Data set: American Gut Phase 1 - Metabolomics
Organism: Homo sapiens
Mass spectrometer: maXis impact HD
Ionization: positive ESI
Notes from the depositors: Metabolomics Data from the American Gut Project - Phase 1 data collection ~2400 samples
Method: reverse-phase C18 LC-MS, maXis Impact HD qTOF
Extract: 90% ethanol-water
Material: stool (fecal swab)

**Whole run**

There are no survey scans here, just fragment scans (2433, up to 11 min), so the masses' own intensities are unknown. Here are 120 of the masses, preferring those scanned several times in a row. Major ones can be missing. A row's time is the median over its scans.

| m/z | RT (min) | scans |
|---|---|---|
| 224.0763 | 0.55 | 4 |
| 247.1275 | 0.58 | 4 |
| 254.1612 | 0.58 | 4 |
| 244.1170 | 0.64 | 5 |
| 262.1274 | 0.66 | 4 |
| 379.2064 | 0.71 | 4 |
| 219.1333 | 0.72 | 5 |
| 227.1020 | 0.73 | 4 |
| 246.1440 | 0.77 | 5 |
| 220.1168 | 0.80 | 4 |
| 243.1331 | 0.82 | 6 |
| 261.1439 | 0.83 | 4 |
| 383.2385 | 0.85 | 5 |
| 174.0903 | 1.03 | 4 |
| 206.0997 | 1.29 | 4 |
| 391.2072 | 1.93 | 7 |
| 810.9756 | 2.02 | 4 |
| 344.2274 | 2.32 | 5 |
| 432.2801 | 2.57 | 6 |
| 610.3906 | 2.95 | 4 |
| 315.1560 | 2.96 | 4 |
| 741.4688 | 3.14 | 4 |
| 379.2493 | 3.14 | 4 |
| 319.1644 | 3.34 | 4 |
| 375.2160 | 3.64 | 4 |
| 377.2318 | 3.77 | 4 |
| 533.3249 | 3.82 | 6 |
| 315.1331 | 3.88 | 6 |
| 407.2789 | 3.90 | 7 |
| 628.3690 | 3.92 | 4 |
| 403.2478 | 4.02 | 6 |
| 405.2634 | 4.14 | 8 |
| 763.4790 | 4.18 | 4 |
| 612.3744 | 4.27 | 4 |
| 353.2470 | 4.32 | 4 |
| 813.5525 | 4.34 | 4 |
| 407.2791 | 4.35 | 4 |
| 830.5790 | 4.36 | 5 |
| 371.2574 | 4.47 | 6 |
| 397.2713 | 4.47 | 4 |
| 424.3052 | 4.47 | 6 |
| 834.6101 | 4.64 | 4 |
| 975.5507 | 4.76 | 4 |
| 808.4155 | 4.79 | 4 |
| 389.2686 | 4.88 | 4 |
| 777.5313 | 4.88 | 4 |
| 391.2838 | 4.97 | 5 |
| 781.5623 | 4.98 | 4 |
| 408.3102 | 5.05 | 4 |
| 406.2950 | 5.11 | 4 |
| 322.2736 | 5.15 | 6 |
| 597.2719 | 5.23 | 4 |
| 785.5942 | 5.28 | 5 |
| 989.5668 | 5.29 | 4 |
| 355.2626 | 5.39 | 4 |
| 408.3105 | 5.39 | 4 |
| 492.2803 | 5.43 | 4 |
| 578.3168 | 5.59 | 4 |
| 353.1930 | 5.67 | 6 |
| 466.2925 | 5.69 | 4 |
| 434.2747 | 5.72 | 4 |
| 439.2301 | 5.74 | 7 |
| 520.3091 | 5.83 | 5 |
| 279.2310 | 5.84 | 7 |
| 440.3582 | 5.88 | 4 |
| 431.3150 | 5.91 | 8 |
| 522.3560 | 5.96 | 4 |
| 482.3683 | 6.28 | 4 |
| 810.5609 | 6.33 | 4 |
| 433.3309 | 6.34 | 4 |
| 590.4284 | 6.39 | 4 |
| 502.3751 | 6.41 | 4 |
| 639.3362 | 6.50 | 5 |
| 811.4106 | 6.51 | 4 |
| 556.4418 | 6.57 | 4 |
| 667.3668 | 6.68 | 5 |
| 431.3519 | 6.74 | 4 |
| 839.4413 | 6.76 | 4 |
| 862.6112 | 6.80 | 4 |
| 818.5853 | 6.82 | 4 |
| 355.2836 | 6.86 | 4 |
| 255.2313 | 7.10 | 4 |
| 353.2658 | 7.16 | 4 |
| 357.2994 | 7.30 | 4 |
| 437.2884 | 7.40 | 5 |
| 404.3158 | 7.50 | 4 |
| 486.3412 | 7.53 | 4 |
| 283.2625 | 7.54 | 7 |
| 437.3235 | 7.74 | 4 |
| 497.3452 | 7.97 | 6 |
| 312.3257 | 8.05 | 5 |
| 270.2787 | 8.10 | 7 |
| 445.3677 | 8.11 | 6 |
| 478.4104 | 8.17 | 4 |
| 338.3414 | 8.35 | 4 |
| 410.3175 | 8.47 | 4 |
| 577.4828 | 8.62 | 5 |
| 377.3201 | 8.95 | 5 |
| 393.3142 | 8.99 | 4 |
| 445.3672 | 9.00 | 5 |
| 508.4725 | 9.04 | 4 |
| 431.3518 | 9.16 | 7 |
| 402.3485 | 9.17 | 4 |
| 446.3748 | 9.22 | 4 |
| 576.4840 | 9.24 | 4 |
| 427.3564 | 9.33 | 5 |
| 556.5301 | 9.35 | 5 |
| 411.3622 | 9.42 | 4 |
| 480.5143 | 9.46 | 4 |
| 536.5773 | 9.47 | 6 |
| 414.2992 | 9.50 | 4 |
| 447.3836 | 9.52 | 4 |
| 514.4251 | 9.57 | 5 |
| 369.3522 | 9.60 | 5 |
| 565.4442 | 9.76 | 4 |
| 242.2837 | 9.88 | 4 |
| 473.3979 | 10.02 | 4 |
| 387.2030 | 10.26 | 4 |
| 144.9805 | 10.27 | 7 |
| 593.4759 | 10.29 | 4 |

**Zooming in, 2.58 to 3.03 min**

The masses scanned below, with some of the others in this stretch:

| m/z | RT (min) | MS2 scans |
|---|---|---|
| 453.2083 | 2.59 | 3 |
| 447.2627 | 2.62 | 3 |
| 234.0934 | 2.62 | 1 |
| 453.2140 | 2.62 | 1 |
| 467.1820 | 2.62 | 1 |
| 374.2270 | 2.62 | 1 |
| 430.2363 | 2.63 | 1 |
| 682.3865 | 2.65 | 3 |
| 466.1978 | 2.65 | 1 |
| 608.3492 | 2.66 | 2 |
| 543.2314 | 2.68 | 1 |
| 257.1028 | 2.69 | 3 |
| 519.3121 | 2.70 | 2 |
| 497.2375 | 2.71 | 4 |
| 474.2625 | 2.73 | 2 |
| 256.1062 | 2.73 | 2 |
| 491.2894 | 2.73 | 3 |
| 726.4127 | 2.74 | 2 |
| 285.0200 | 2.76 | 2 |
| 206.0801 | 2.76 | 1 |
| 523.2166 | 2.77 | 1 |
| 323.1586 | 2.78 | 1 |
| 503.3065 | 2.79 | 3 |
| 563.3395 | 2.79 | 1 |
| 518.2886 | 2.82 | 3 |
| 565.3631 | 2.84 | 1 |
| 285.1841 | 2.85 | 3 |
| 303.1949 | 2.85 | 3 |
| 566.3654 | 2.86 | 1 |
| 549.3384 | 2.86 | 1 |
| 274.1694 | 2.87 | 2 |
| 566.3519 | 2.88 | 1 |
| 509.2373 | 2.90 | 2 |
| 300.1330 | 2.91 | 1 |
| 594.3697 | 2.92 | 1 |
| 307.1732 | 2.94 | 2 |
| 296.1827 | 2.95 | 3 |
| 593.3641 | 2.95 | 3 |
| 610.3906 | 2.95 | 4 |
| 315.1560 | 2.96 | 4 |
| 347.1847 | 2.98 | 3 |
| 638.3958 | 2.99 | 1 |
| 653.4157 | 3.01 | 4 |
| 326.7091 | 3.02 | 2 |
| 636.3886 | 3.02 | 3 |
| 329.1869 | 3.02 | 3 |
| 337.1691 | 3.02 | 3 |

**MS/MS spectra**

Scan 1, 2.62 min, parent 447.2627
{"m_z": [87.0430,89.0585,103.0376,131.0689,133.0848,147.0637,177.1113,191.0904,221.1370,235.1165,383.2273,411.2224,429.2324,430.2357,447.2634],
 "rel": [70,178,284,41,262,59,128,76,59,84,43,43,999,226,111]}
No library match. No confident formula. Fragments with one fitting formula: 103.0376 C4H7O3+, 89.0585 C4H9O2+, 87.0430 C4H7O2+. Possible markers: 89.0585 (polyethylene glycol unit).

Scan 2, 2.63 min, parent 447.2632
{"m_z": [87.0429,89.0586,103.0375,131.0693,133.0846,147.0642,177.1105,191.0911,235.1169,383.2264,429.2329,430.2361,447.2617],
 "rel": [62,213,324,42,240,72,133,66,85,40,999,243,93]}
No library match. No confident formula. Fragments with one fitting formula: 103.0375 C4H7O3+, 89.0586 C4H9O2+, 87.0429 C4H7O2+. Possible markers: 89.0586 (polyethylene glycol unit).

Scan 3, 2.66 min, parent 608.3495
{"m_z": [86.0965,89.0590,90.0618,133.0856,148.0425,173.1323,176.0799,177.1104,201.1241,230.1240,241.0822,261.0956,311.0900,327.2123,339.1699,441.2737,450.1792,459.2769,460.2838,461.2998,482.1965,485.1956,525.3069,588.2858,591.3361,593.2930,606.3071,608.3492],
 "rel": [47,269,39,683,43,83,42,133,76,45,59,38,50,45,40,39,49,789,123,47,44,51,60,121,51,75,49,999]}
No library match. No confident formula. Fragments with one fitting formula: 173.1323 C13H17+, 133.0856 C6H13O3+, 89.0590 C4H9O2+, 86.0965 C5H12N+. Possible markers: 133.0856 (polyethylene glycol unit), 89.0590 (polyethylene glycol unit).

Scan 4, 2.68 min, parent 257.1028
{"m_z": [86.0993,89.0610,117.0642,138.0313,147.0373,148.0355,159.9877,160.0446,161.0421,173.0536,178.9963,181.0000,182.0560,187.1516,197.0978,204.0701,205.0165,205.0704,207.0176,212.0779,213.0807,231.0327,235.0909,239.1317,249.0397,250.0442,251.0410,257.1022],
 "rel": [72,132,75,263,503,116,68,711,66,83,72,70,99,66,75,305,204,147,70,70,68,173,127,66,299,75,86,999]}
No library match. No confident formula. Fragments with one fitting formula: 117.0642 C4H9N2O2+.

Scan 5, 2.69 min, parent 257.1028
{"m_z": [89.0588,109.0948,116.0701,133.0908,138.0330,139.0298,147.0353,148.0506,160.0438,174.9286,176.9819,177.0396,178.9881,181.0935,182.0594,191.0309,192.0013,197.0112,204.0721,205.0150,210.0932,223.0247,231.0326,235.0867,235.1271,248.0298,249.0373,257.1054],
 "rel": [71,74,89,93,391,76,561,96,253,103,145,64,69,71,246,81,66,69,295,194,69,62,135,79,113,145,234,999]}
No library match. No confident formula. Fragments with one fitting formula: 116.0701 C5H10NO2+, 89.0588 C4H9O2+.

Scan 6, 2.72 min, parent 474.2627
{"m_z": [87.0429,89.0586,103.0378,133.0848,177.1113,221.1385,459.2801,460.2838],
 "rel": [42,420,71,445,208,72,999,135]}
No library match. No confident formula. Fragments with one fitting formula: 103.0378 C4H7O3+, 89.0586 C4H9O2+. Possible markers: 89.0586 (polyethylene glycol unit).

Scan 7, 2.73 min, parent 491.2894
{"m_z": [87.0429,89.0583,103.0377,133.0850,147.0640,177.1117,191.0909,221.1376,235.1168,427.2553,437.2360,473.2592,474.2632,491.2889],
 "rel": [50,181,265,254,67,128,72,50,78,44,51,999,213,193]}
Tentative composition C28H44O5P+. The call may need more than this one scan.

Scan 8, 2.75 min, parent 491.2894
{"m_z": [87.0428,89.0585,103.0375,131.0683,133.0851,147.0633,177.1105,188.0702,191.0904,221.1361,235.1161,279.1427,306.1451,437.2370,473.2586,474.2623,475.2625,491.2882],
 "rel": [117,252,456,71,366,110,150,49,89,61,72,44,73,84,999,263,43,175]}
Tentative composition C28H44O5P+. The call may need more than this one scan.

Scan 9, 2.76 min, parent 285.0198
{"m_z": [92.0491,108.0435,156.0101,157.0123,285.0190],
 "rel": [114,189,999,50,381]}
Sulfachloropyridazine, Nc1ccc(S(=O)(=O)Nc2ccc(Cl)nn2)cc1; C10H9ClN4O2S, [M+H]+. No standard was run. Estimated probability 0.90.
Peak formulas, by exact mass: 92.0491 C6H6N+ (*c1ccc(N)cc1) | 108.0435 C6H6NO+ | 156.0101 C6H6NO2S+ (*S(=O)(=O)c1ccc(N)cc1) | 285.0190 C10H10ClN4O2S+ precursor
Candidates for C10H9ClN4O2S [M+H]+, with the chance of each: 0.90 Sulfachloropyridazine, Nc1ccc(S(=O)(=O)Nc2ccc(Cl)nn2)cc1 | 0.04 Sulfaclozine, Nc1ccc(S(=O)(=O)Nc2cncc(Cl)n2)cc1 | 0.06 something else

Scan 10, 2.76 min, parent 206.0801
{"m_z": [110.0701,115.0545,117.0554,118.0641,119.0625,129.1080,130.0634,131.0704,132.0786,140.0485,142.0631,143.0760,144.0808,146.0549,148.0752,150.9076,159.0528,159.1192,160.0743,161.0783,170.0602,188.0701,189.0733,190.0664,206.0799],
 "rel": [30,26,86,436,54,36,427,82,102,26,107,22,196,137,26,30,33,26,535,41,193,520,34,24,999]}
C11H11NO3, seen as [M+H]+. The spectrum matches Indolelactic acid, c1(CC(O)C(=O)O)c[nH]c2ccccc12 (MSI level 2).
Peak formulas, by exact mass: 115.0545 C9H7+ loss of C2H5NO3 | 118.0641 C8H8N+ (*c1c[nH]c2ccccc12) | 130.0634 C9H8N+ indolylmethyl (quinolinium) | 132.0786 C9H10N+ (*Cc1c[nH]c2ccccc12) | 142.0631 C10H8N+ loss of CH2O2 + H2O | 144.0808 C10H10N+ loss of CH2O3 | 160.0743 C10H10NO+ loss of CH2O2 | 188.0701 C11H10NO2+ loss of H2O | 206.0799 C11H12NO3+ precursor

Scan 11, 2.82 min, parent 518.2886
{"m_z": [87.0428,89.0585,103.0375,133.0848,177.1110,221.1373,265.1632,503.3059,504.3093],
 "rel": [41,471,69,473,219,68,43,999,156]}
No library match. No confident formula. Fragments with one fitting formula: 103.0375 C4H7O3+, 89.0585 C4H9O2+. Possible markers: 89.0585 (polyethylene glycol unit).

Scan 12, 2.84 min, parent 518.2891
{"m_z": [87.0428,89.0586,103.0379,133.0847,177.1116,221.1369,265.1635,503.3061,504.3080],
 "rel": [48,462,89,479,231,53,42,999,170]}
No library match. No confident formula. Fragments with one fitting formula: 103.0379 C4H7O3+, 89.0586 C4H9O2+. Possible markers: 89.0586 (polyethylene glycol unit).

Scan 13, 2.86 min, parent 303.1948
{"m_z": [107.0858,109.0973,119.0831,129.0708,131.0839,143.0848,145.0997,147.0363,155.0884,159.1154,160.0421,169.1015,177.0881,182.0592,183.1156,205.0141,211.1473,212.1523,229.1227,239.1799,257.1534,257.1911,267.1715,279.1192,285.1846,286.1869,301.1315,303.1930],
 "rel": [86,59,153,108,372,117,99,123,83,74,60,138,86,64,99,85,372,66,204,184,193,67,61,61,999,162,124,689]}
Ion formula C19H27O3+; adduct and structure open. Estimated probability 1.00.
Peak formulas, by exact mass: 107.0858 C8H11+ | 131.0839 C10H11+ | 143.0848 C11H11+ | 145.0997 C11H13+ | 159.1154 C12H15+ | 183.1156 C14H15+ | 211.1473 C16H19+ loss of C3H8O3 | 257.1534 C17H21O2+ loss of C2H6O | 267.1715 C19H23O+ loss of 2 H2O | 285.1846 C19H25O2+ loss of H2O | 303.1930 C19H27O3+ precursor

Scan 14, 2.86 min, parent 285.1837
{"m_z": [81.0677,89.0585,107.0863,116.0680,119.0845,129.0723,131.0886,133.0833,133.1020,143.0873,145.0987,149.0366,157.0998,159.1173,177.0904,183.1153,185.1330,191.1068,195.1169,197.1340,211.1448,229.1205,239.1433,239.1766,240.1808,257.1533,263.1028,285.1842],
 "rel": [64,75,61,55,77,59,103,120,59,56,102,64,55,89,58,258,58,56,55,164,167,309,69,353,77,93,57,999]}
Ion formula C19H25O2+; adduct and structure open. A better scan would help confirm this.

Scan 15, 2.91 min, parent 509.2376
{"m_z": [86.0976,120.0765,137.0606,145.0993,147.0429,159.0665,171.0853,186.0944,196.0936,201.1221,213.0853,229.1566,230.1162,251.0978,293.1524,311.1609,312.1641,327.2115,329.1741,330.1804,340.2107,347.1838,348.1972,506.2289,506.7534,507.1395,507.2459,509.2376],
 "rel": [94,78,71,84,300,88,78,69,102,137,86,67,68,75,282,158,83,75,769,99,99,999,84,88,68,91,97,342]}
Tentative composition C26H37O10+. Estimated probability 0.61.
Peak formulas, by exact mass: 145.0993 C11H13+ | 147.0429 C9H7O2+ | 229.1566 C16H21O+ | 311.1609 C20H23O3+ | 329.1741 C20H25O4+ | 347.1838 C20H27O5+ | 509.2376 C26H37O10+ precursor

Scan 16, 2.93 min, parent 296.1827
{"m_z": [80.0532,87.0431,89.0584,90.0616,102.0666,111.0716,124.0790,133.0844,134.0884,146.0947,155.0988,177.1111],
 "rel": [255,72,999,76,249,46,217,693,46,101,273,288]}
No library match. No confident formula. Fragments with one fitting formula: 89.0584 C4H9O2+, 87.0431 C4H7O2+. Possible markers: 89.0584 (polyethylene glycol unit).

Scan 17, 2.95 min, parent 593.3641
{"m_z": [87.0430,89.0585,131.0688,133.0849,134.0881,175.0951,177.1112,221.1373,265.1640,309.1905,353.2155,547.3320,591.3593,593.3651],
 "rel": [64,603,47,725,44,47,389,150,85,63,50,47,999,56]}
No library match. No confident formula. Fragments with one fitting formula: 89.0585 C4H9O2+, 87.0430 C4H7O2+. Possible markers: 89.0585 (polyethylene glycol unit).

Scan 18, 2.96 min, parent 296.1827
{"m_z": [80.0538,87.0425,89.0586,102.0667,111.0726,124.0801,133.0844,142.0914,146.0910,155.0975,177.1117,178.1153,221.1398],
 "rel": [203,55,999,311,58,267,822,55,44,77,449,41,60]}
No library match. No confident formula. Fragments with one fitting formula: 89.0586 C4H9O2+, 87.0425 C4H7O2+. Possible markers: 89.0586 (polyethylene glycol unit).

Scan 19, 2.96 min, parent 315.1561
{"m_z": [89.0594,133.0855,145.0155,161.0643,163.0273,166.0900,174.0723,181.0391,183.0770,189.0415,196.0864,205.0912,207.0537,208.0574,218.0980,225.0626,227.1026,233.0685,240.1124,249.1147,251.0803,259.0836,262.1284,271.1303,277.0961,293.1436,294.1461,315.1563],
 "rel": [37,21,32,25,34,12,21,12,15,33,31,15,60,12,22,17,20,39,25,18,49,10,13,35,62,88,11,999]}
Tentative composition C19H23O4+. A better scan would help confirm this.

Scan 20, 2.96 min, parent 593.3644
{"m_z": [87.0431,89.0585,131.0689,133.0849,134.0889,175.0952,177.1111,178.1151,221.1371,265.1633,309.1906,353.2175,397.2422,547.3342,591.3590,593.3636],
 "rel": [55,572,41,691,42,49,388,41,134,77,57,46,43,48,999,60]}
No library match. No confident formula. Fragments with one fitting formula: 89.0585 C4H9O2+, 87.0431 C4H7O2+. Possible markers: 89.0585 (polyethylene glycol unit).

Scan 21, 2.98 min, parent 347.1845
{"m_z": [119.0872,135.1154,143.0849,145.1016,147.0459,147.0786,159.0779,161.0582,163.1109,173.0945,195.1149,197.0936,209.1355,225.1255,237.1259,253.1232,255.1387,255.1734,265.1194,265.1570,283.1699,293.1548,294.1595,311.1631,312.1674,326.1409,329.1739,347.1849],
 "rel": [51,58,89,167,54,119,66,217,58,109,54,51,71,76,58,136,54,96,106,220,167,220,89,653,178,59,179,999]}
Ion formula C20H27O5+; adduct and structure open. Estimated probability 0.99.
Peak formulas, by exact mass: 135.1154 C10H15+ | 143.0849 C11H11+ | 147.0786 C10H11O+ | 161.0582 C10H9O2+ | 163.1109 C11H15O+ | 173.0945 C12H13O+ | 195.1149 C15H15+ | 197.0936 C14H13O+ | 209.1355 C9H21O5+ | 225.1255 C16H17O+ | 237.1259 C17H17O+ | 255.1734 C18H23O+ loss of C2H4O4 | 265.1194 C18H17O2+ | 265.1570 C19H21O+ | 311.1631 C20H23O3+ loss of 2 H2O | 329.1739 C20H25O4+ loss of H2O | 347.1849 C20H27O5+ precursor

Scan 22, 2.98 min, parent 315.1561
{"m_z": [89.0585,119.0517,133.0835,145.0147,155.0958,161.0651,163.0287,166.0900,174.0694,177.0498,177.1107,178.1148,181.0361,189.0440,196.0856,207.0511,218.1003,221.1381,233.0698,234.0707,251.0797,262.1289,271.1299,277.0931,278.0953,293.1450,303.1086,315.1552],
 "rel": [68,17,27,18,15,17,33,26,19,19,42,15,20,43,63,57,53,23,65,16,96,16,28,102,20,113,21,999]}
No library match. No confident formula. Fragments with one fitting formula: 89.0585 C4H9O2+. Possible markers: 89.0585 (polyethylene glycol unit).

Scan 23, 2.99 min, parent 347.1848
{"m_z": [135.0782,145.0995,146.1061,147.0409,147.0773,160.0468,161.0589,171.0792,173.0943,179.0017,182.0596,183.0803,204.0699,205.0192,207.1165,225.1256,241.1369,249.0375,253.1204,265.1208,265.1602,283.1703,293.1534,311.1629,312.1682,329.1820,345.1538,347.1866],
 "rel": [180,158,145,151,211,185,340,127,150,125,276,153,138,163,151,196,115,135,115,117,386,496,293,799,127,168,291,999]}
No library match. No confident formula. Neutral losses: 2 H2O to 311.1629, 3 H2O to 293.1534.

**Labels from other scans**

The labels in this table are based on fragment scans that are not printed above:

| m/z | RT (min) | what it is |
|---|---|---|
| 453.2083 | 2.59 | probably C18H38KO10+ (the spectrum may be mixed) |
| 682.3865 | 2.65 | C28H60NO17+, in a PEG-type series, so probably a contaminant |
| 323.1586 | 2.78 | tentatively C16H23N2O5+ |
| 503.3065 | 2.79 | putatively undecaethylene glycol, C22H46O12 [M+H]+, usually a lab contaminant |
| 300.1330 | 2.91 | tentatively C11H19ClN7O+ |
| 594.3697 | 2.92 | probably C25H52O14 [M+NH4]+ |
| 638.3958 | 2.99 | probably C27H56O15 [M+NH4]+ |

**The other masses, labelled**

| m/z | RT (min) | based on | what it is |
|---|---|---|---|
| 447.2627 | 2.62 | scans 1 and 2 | unassigned |
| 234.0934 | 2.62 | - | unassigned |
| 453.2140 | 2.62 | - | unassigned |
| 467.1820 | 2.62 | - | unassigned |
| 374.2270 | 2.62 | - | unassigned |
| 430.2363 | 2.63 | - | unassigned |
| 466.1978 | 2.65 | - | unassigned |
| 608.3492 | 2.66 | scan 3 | unassigned |
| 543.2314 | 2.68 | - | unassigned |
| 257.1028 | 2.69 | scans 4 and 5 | unassigned |
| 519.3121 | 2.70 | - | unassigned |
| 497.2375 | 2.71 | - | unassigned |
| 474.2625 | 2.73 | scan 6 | unassigned |
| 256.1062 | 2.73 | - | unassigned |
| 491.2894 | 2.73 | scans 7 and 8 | tentatively C28H44O5P+ |
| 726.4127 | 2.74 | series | probably a PEG-type polymer or detergent, one of a series with steps of C2H4O |
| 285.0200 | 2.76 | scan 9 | Sulfachloropyridazine, C10H9ClN4O2S [M+H]+, often an added standard |
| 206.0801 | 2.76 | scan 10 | putatively Indolelactic acid, C11H11NO3 [M+H]+ |
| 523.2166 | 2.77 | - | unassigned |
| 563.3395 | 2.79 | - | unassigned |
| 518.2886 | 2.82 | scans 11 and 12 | unassigned |
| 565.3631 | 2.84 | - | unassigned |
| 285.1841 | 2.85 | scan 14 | probably C19H25O2+ |
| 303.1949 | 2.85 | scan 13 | C19H27O3+ |
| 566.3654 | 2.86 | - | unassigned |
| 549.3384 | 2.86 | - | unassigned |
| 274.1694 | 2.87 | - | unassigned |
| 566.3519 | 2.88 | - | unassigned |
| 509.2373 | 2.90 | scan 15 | tentatively C26H37O10+ |
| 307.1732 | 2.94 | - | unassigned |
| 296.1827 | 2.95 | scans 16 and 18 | unassigned |
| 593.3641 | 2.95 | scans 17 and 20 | unassigned |
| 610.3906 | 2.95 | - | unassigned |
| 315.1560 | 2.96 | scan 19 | tentatively C19H23O4+ |
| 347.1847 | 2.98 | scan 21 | C20H27O5+ |
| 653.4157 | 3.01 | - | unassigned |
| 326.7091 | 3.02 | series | probably a PEG-type polymer or detergent, one of a series with steps of C2H4O |
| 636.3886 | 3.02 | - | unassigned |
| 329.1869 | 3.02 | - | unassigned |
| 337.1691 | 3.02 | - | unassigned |